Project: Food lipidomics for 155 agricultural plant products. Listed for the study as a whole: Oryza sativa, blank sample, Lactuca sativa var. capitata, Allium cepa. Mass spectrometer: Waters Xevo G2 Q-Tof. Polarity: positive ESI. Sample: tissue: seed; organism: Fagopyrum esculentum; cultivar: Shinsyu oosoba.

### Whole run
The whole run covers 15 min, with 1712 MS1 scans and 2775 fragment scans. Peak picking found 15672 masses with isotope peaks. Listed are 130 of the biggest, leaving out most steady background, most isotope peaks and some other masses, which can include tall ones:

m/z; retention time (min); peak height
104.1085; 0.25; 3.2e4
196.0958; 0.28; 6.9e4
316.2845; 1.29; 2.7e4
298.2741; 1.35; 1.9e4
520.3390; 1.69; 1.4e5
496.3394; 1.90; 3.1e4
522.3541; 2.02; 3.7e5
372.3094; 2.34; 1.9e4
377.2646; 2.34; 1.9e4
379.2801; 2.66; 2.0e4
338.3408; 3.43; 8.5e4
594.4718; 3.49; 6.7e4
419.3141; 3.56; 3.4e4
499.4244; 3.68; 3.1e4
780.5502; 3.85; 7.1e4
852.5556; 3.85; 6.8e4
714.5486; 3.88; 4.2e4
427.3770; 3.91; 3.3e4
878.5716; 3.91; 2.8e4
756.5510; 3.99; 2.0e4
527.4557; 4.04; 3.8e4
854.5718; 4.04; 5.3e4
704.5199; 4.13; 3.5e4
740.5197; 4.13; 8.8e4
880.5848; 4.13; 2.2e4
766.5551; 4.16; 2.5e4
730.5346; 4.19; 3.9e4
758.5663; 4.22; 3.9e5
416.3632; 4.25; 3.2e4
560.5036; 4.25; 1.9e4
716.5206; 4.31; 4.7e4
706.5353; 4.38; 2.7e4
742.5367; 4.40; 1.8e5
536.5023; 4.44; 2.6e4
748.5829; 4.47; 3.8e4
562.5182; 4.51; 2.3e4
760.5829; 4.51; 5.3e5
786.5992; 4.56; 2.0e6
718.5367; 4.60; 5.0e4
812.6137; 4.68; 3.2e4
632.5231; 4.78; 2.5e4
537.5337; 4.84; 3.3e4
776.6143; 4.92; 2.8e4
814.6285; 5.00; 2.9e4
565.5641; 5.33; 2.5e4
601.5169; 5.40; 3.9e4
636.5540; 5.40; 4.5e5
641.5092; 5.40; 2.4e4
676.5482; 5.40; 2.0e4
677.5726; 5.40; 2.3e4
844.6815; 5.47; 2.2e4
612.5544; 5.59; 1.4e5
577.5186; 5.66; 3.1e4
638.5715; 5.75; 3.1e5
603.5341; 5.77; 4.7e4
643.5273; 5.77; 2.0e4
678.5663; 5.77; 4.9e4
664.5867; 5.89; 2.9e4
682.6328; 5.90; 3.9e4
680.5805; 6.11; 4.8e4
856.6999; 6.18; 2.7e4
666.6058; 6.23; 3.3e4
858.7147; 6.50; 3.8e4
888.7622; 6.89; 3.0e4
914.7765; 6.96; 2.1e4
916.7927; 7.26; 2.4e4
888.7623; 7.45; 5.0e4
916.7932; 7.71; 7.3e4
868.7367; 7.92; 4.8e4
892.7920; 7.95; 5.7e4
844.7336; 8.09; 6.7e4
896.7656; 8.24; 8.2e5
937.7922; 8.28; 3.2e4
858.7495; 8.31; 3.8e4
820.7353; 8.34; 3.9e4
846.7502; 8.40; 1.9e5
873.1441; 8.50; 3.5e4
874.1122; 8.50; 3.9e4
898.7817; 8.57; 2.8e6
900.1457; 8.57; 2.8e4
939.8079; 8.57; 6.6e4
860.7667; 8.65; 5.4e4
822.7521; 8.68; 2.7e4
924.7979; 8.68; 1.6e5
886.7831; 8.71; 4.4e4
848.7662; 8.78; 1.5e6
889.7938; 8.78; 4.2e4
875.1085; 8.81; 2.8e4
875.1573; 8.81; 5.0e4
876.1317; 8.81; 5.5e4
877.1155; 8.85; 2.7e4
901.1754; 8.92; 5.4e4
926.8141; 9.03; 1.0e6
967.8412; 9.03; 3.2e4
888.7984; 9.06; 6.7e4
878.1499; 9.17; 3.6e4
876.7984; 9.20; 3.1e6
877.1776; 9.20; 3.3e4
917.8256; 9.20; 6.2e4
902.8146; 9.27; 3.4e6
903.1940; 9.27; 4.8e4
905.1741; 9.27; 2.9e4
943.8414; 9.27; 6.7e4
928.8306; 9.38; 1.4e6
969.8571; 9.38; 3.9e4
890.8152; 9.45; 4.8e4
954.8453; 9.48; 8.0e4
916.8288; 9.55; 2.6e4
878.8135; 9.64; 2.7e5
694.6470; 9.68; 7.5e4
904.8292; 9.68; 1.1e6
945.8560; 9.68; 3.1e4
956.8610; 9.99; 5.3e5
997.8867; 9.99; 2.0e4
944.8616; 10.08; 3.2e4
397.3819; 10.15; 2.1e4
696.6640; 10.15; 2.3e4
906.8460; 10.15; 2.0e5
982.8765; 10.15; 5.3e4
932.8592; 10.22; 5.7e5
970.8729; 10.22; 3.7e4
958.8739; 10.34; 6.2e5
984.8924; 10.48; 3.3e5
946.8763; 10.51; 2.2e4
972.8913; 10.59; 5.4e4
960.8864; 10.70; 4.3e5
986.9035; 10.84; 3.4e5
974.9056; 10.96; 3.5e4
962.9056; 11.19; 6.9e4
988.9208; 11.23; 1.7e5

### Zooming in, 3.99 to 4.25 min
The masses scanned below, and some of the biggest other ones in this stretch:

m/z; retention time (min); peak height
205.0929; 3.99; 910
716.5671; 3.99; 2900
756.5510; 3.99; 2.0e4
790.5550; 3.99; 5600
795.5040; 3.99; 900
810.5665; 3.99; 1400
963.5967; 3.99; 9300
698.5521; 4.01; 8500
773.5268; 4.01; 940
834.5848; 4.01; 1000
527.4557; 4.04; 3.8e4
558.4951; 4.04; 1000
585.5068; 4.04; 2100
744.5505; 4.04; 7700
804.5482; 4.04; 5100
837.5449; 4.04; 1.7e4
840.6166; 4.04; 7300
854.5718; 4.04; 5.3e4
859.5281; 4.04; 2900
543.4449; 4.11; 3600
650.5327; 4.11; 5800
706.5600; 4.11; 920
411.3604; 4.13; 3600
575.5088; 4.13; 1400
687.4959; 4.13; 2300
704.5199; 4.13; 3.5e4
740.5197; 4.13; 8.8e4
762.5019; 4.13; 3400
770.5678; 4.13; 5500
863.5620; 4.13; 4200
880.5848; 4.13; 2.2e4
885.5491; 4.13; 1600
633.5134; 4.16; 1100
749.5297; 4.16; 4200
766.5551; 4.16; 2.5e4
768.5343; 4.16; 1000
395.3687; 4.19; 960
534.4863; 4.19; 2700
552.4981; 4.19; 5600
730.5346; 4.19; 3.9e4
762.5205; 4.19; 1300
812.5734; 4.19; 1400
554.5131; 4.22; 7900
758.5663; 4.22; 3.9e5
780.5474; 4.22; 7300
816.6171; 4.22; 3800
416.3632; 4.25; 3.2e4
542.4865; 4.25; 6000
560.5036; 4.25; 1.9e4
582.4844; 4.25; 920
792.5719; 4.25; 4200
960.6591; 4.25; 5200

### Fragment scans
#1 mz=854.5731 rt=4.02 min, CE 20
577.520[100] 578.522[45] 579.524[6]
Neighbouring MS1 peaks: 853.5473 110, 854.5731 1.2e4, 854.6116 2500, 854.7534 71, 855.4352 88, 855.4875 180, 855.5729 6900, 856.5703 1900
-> Level 3: PI 34:1 | C43H81O13P | [M+NH4]+. Only the total of carbons and double bonds is known.
Fragment ions: 577.520 C37H69O4+

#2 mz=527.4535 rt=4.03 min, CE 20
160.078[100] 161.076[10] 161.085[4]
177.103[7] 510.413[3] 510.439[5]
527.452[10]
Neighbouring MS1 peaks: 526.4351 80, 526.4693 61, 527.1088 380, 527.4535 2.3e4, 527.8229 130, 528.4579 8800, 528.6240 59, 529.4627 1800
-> Ion formula probably C34H59N2O2+. This scan alone may not settle the call. Some main peaks are unassigned, so the spectrum may be mixed.

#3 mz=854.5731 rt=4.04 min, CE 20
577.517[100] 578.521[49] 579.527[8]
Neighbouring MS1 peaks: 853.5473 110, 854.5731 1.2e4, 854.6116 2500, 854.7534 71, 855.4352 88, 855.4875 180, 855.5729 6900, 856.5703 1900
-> Lipid: PI 34:1 (C43H81O13P, [M+NH4]+). Sum composition; the individual chains are not resolved.
Fragment ions: 577.517 C37H69O4+

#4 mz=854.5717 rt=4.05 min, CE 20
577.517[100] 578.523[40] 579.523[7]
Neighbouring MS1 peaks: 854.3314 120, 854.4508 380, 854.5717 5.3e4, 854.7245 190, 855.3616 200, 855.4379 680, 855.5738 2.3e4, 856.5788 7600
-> phosphatidylinositol; PI 34:1; C43H81O13P; [M+NH4]+.
Fragment ions: 577.517 C37H69O4+

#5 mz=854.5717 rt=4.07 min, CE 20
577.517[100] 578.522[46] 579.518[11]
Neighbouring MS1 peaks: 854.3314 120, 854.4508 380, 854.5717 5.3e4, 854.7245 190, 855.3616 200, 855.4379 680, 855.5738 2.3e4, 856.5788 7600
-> Level 3: PI 34:1 | C43H81O13P | [M+NH4]+.
Fragment ions: 577.517 C37H69O4+

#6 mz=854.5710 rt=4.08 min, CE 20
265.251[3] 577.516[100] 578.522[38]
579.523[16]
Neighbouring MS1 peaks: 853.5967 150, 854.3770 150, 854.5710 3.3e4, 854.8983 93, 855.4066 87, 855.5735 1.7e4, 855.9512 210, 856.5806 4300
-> Level 3: PI 34:1 | C43H81O13P | [M+NH4]+.
Fragment ions: 577.516 C37H69O4+

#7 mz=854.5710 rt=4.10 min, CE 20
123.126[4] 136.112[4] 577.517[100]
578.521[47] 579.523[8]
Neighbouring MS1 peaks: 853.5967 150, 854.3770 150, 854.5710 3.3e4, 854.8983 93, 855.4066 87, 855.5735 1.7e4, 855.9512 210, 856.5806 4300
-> Level 3: PI 34:1 | C43H81O13P | [M+NH4]+. Sum composition; the individual chains are not resolved.
Fragment ions: 136.112 C9H14N+ | 577.517 C37H69O4+

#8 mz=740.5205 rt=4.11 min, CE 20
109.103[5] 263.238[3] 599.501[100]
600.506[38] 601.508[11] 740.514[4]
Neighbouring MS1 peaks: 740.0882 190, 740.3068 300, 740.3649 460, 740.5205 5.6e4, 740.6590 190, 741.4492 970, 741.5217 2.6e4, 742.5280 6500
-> [M+H]+ of PE 36:4, C41H74NO8P (rule-based lipid annotation).
Fragment ions: 599.501 C39H67O4+ (loss of C2H8NO4P) | 740.514 C41H75NO8P+ (precursor)

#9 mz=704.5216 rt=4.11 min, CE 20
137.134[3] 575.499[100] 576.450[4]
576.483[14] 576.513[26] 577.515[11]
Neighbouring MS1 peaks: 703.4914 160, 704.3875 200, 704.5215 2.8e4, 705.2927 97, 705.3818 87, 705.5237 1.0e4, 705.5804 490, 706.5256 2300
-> Ion formula C38H75NO8P+; adduct and structure open. (p = 0.99).
Fragment ions: 576.513 C33H71NO4P+ (loss of C5H4O4)

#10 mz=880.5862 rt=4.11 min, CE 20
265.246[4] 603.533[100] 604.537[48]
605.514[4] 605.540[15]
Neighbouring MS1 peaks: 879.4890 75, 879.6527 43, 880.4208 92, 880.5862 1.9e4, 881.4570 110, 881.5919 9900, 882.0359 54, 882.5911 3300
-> Fragments are those of a phosphatidylinositol. Mass fits PI 36:2, C45H83O13P, as [M+NH4]+. Sum composition; the individual chains are not resolved.
Fragment ions: 603.533 C39H71O4+

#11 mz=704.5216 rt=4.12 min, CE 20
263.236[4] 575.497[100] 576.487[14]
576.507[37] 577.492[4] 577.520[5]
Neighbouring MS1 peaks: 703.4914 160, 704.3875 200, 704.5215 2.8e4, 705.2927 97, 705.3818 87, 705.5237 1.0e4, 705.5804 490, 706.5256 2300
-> C38H75NO8P+; most likely C38H71O8P as [M+NH4]+. No structure assigned. (p = 0.95).
Fragment ions: 577.520 C37H69O4+ (loss of CH6NO4P)

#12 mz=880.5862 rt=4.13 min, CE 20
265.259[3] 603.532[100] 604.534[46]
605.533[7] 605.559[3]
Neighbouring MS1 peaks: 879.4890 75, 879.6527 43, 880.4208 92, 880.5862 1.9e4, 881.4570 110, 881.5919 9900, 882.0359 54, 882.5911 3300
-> phosphatidylinositol; PI 36:2; C45H83O13P; [M+NH4]+.
Fragment ions: 603.532 C39H71O4+

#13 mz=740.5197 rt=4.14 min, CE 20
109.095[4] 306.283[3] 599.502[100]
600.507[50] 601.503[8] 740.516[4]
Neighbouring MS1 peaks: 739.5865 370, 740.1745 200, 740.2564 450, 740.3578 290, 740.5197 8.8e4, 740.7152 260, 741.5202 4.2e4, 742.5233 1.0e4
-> Fragments are those of a phosphatidylethanolamine. Mass fits PE 36:4, C41H74NO8P, as [M+H]+.
Fragment ions: 599.502 C39H67O4+ (loss of C2H8NO4P) | 740.516 C41H75NO8P+ (precursor)

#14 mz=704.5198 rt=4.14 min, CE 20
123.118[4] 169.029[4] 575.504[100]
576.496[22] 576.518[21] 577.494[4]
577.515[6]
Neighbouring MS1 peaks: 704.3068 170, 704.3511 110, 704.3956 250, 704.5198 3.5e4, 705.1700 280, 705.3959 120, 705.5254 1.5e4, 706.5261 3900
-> C38H75NO8P+; most likely C38H71O8P as [M+NH4]+. No structure assigned. (p = 0.95).
Fragment ions: 575.504 C37H67O4+

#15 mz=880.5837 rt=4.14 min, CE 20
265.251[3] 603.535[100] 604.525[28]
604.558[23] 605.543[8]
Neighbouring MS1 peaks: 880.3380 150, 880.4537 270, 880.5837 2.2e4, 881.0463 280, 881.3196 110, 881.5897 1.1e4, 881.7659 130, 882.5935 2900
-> Ion formula C45H87NO13P+; adduct and structure open. (p = 0.98).
Fragment ions: 603.535 C39H71O4+

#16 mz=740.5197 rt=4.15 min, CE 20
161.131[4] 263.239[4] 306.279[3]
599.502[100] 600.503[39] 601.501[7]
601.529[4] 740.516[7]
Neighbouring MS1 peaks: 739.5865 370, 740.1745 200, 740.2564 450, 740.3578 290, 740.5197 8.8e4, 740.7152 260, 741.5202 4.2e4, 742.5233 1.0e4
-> phosphatidylethanolamine; PE 36:4; C41H74NO8P; [M+H]+. Only the total of carbons and double bonds is known.
Fragment ions: 599.502 C39H67O4+ (loss of C2H8NO4P) | 740.516 C41H75NO8P+ (precursor)

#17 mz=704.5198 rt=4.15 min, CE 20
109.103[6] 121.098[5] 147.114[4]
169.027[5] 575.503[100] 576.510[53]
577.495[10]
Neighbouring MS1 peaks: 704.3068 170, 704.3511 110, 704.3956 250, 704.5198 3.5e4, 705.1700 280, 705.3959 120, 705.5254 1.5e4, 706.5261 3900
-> Ion formula C38H75NO8P+; adduct and structure open. (p = 0.99). Likely class: Glycerophospholipids.
Fragment ions: 169.027 C4H10O5P+ | 575.503 C37H67O4+ | 576.510 C33H71NO4P+ (loss of C5H4O4) | 577.495 C33H70O5P+ (loss of C5H5NO3)

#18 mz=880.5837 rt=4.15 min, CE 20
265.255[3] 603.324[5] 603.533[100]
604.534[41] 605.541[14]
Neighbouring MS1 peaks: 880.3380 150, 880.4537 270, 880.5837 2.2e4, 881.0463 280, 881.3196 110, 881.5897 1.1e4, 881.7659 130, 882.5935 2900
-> phosphatidylinositol; PI 36:2; C45H83O13P; [M+NH4]+. Sum composition; the individual chains are not resolved.
Fragment ions: 603.533 C39H71O4+

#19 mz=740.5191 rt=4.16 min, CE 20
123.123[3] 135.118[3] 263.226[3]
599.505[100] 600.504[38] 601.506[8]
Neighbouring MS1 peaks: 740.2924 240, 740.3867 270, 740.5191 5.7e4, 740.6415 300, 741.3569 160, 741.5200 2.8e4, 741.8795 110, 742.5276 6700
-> Lipid: PE 36:4 (C41H74NO8P, [M+H]+).
Fragment ions: 599.505 C39H67O4+ (loss of C2H8NO4P)

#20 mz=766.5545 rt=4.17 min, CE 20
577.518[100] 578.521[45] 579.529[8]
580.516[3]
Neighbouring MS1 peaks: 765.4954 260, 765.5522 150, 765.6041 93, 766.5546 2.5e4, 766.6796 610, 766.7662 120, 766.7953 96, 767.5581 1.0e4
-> PG 34:1, C40H77O10P, [M+NH4]+; phosphatidylglycerol (or its isomer BMP) by its class-specific fragments. Only the total of carbons and double bonds is known.
Fragment ions: 577.518 C37H69O4+

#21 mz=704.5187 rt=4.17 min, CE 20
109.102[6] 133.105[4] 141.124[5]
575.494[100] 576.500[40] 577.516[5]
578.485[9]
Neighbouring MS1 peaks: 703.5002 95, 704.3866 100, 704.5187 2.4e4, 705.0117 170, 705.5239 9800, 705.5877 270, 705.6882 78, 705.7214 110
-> Ion formula C38H75NO8P+; adduct and structure open. (p = 0.99).
Fragment ions: 577.516 C37H69O4+ (loss of CH6NO4P)

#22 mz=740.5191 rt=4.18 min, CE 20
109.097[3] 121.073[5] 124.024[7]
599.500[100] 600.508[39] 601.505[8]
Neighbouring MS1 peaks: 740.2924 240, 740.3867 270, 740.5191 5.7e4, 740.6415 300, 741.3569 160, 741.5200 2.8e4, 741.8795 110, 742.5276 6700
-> Level 3: PE 36:4 | C41H74NO8P | [M+H]+.
Fragment ions: 124.024 C2H6NO5+ | 599.500 C39H67O4+ (loss of C2H8NO4P) | 600.508 C35H71NO4P+ (loss of C6H4O4)

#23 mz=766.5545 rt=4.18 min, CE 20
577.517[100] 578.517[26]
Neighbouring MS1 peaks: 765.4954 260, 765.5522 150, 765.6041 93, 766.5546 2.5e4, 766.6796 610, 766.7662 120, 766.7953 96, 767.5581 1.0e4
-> Ion formula C40H81NO10P+; adduct and structure open. (p = 0.99).
Fragment ions: 577.517 C37H69O4+ | 578.517 C36H68NO4+

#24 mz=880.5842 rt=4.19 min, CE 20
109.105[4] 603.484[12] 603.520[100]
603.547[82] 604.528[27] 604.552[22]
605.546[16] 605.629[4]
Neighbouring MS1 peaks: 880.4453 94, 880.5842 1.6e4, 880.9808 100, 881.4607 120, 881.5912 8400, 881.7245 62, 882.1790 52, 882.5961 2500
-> Ion formula C45H87NO13P+; adduct and structure open. This ion alone may not settle the call. (p = 0.91).
Fragment ions: 603.484 C34H67O8+ | 603.520 C35H71O7+ | 604.528 C38H70NO4+

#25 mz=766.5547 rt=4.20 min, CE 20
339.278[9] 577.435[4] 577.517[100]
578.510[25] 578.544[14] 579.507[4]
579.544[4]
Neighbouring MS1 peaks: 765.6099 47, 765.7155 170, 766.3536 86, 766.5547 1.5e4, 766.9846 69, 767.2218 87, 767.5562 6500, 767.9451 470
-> PG 34:1, C40H77O10P, [M+NH4]+; phosphatidylglycerol (or its isomer BMP) by its class-specific fragments. Only the total of carbons and double bonds is known.
Fragment ions: 577.517 C37H69O4+

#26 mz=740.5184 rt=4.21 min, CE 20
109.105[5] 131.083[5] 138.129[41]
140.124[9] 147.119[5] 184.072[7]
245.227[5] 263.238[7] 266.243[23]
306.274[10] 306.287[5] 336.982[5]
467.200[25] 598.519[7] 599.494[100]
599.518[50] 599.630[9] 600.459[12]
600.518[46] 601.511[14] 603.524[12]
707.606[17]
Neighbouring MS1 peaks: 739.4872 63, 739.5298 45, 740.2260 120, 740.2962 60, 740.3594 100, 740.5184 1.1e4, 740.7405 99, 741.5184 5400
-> Ion formula C41H75NO8P+; adduct and structure open. (p = 0.97). Likely class: Glycerophospholipids.
Fragment ions: 245.227 C18H29+ | 263.238 C18H31O+ | 598.519 C39H68NO3+ (loss of C2H7O5P) | 599.518 C36H72O4P+ (loss of C5H3NO4)

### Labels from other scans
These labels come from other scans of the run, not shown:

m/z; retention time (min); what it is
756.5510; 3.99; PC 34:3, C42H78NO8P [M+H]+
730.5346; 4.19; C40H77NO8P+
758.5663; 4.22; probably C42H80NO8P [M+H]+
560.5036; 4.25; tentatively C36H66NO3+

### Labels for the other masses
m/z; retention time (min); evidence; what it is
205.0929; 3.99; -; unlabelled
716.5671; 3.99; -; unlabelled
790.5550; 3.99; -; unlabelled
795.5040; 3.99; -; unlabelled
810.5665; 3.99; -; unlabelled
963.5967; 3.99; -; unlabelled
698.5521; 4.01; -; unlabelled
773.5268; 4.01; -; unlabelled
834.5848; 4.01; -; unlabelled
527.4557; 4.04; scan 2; tentatively C34H59N2O2+ (the spectrum may be mixed)
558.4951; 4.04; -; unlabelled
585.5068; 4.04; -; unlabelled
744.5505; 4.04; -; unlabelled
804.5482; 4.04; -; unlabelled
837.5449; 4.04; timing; probably [M+H]+ of the molecule that gives 854.5718 (PI 34:1)
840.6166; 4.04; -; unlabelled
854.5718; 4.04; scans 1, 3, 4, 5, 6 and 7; PI 34:1, C43H81O13P [M+NH4]+
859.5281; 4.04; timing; probably [M+Na]+ of the molecule that gives 854.5718 (PI 34:1)
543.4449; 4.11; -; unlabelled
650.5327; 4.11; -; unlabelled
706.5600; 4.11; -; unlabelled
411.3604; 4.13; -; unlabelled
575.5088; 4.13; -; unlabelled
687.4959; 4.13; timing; probably [M+H]+ of the molecule that gives 704.5199 (C38H71O8P)
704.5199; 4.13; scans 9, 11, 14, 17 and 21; probably C38H71O8P [M+NH4]+
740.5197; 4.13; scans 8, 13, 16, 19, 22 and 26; PE 36:4, C41H74NO8P [M+H]+
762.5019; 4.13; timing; probably [M+Na]+ of the molecule that gives 740.5197 (PE 36:4)
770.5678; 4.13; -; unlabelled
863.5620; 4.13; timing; probably [M+H]+ of the molecule that gives 880.5848 (PI 36:2)
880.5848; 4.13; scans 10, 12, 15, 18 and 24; PI 36:2, C45H83O13P [M+NH4]+
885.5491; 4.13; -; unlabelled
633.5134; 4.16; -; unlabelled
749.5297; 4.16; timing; probably [M+H]+ of the molecule that gives 766.5551 (PG 34:1 or its isomer BMP)
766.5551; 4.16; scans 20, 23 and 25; PG 34:1 or its isomer BMP, C40H77O10P [M+NH4]+
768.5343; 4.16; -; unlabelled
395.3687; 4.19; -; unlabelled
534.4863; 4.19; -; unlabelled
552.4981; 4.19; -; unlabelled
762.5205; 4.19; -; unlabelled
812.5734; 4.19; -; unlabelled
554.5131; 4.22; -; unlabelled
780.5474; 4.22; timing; probably [M+Na]+ of the molecule that gives 758.5663 (C42H80NO8P)
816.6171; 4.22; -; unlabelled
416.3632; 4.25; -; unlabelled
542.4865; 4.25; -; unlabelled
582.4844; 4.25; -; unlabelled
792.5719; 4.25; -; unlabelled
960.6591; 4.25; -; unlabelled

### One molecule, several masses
- At 4.04 min, 3 masses probably come from one molecule, PI 34:1 (C43H81O13P): 854.5718 [M+NH4]+, 837.5449 [M+H]+ and 859.5281 [M+Na]+.
- At 4.13 min, 2 masses probably come from one molecule, PE 36:4 (C41H74NO8P): 740.5197 [M+H]+ and 762.5019 [M+Na]+.
- At 4.13 min, 2 masses probably come from one molecule, PI 36:2 (C45H83O13P): 880.5848 [M+NH4]+ and 863.5620 [M+H]+.
- At 4.13 min, 2 masses probably come from one molecule, C38H71O8P: 704.5199 [M+NH4]+ and 687.4959 [M+H]+.
- At 4.16 min, 2 masses probably come from one molecule, PG 34:1 or its isomer BMP (C40H77O10P): 766.5551 [M+NH4]+ and 749.5297 [M+H]+.
- At 4.22 min, 2 masses probably come from one molecule, C42H80NO8P: 758.5663 [M+H]+ and 780.5474 [M+Na]+.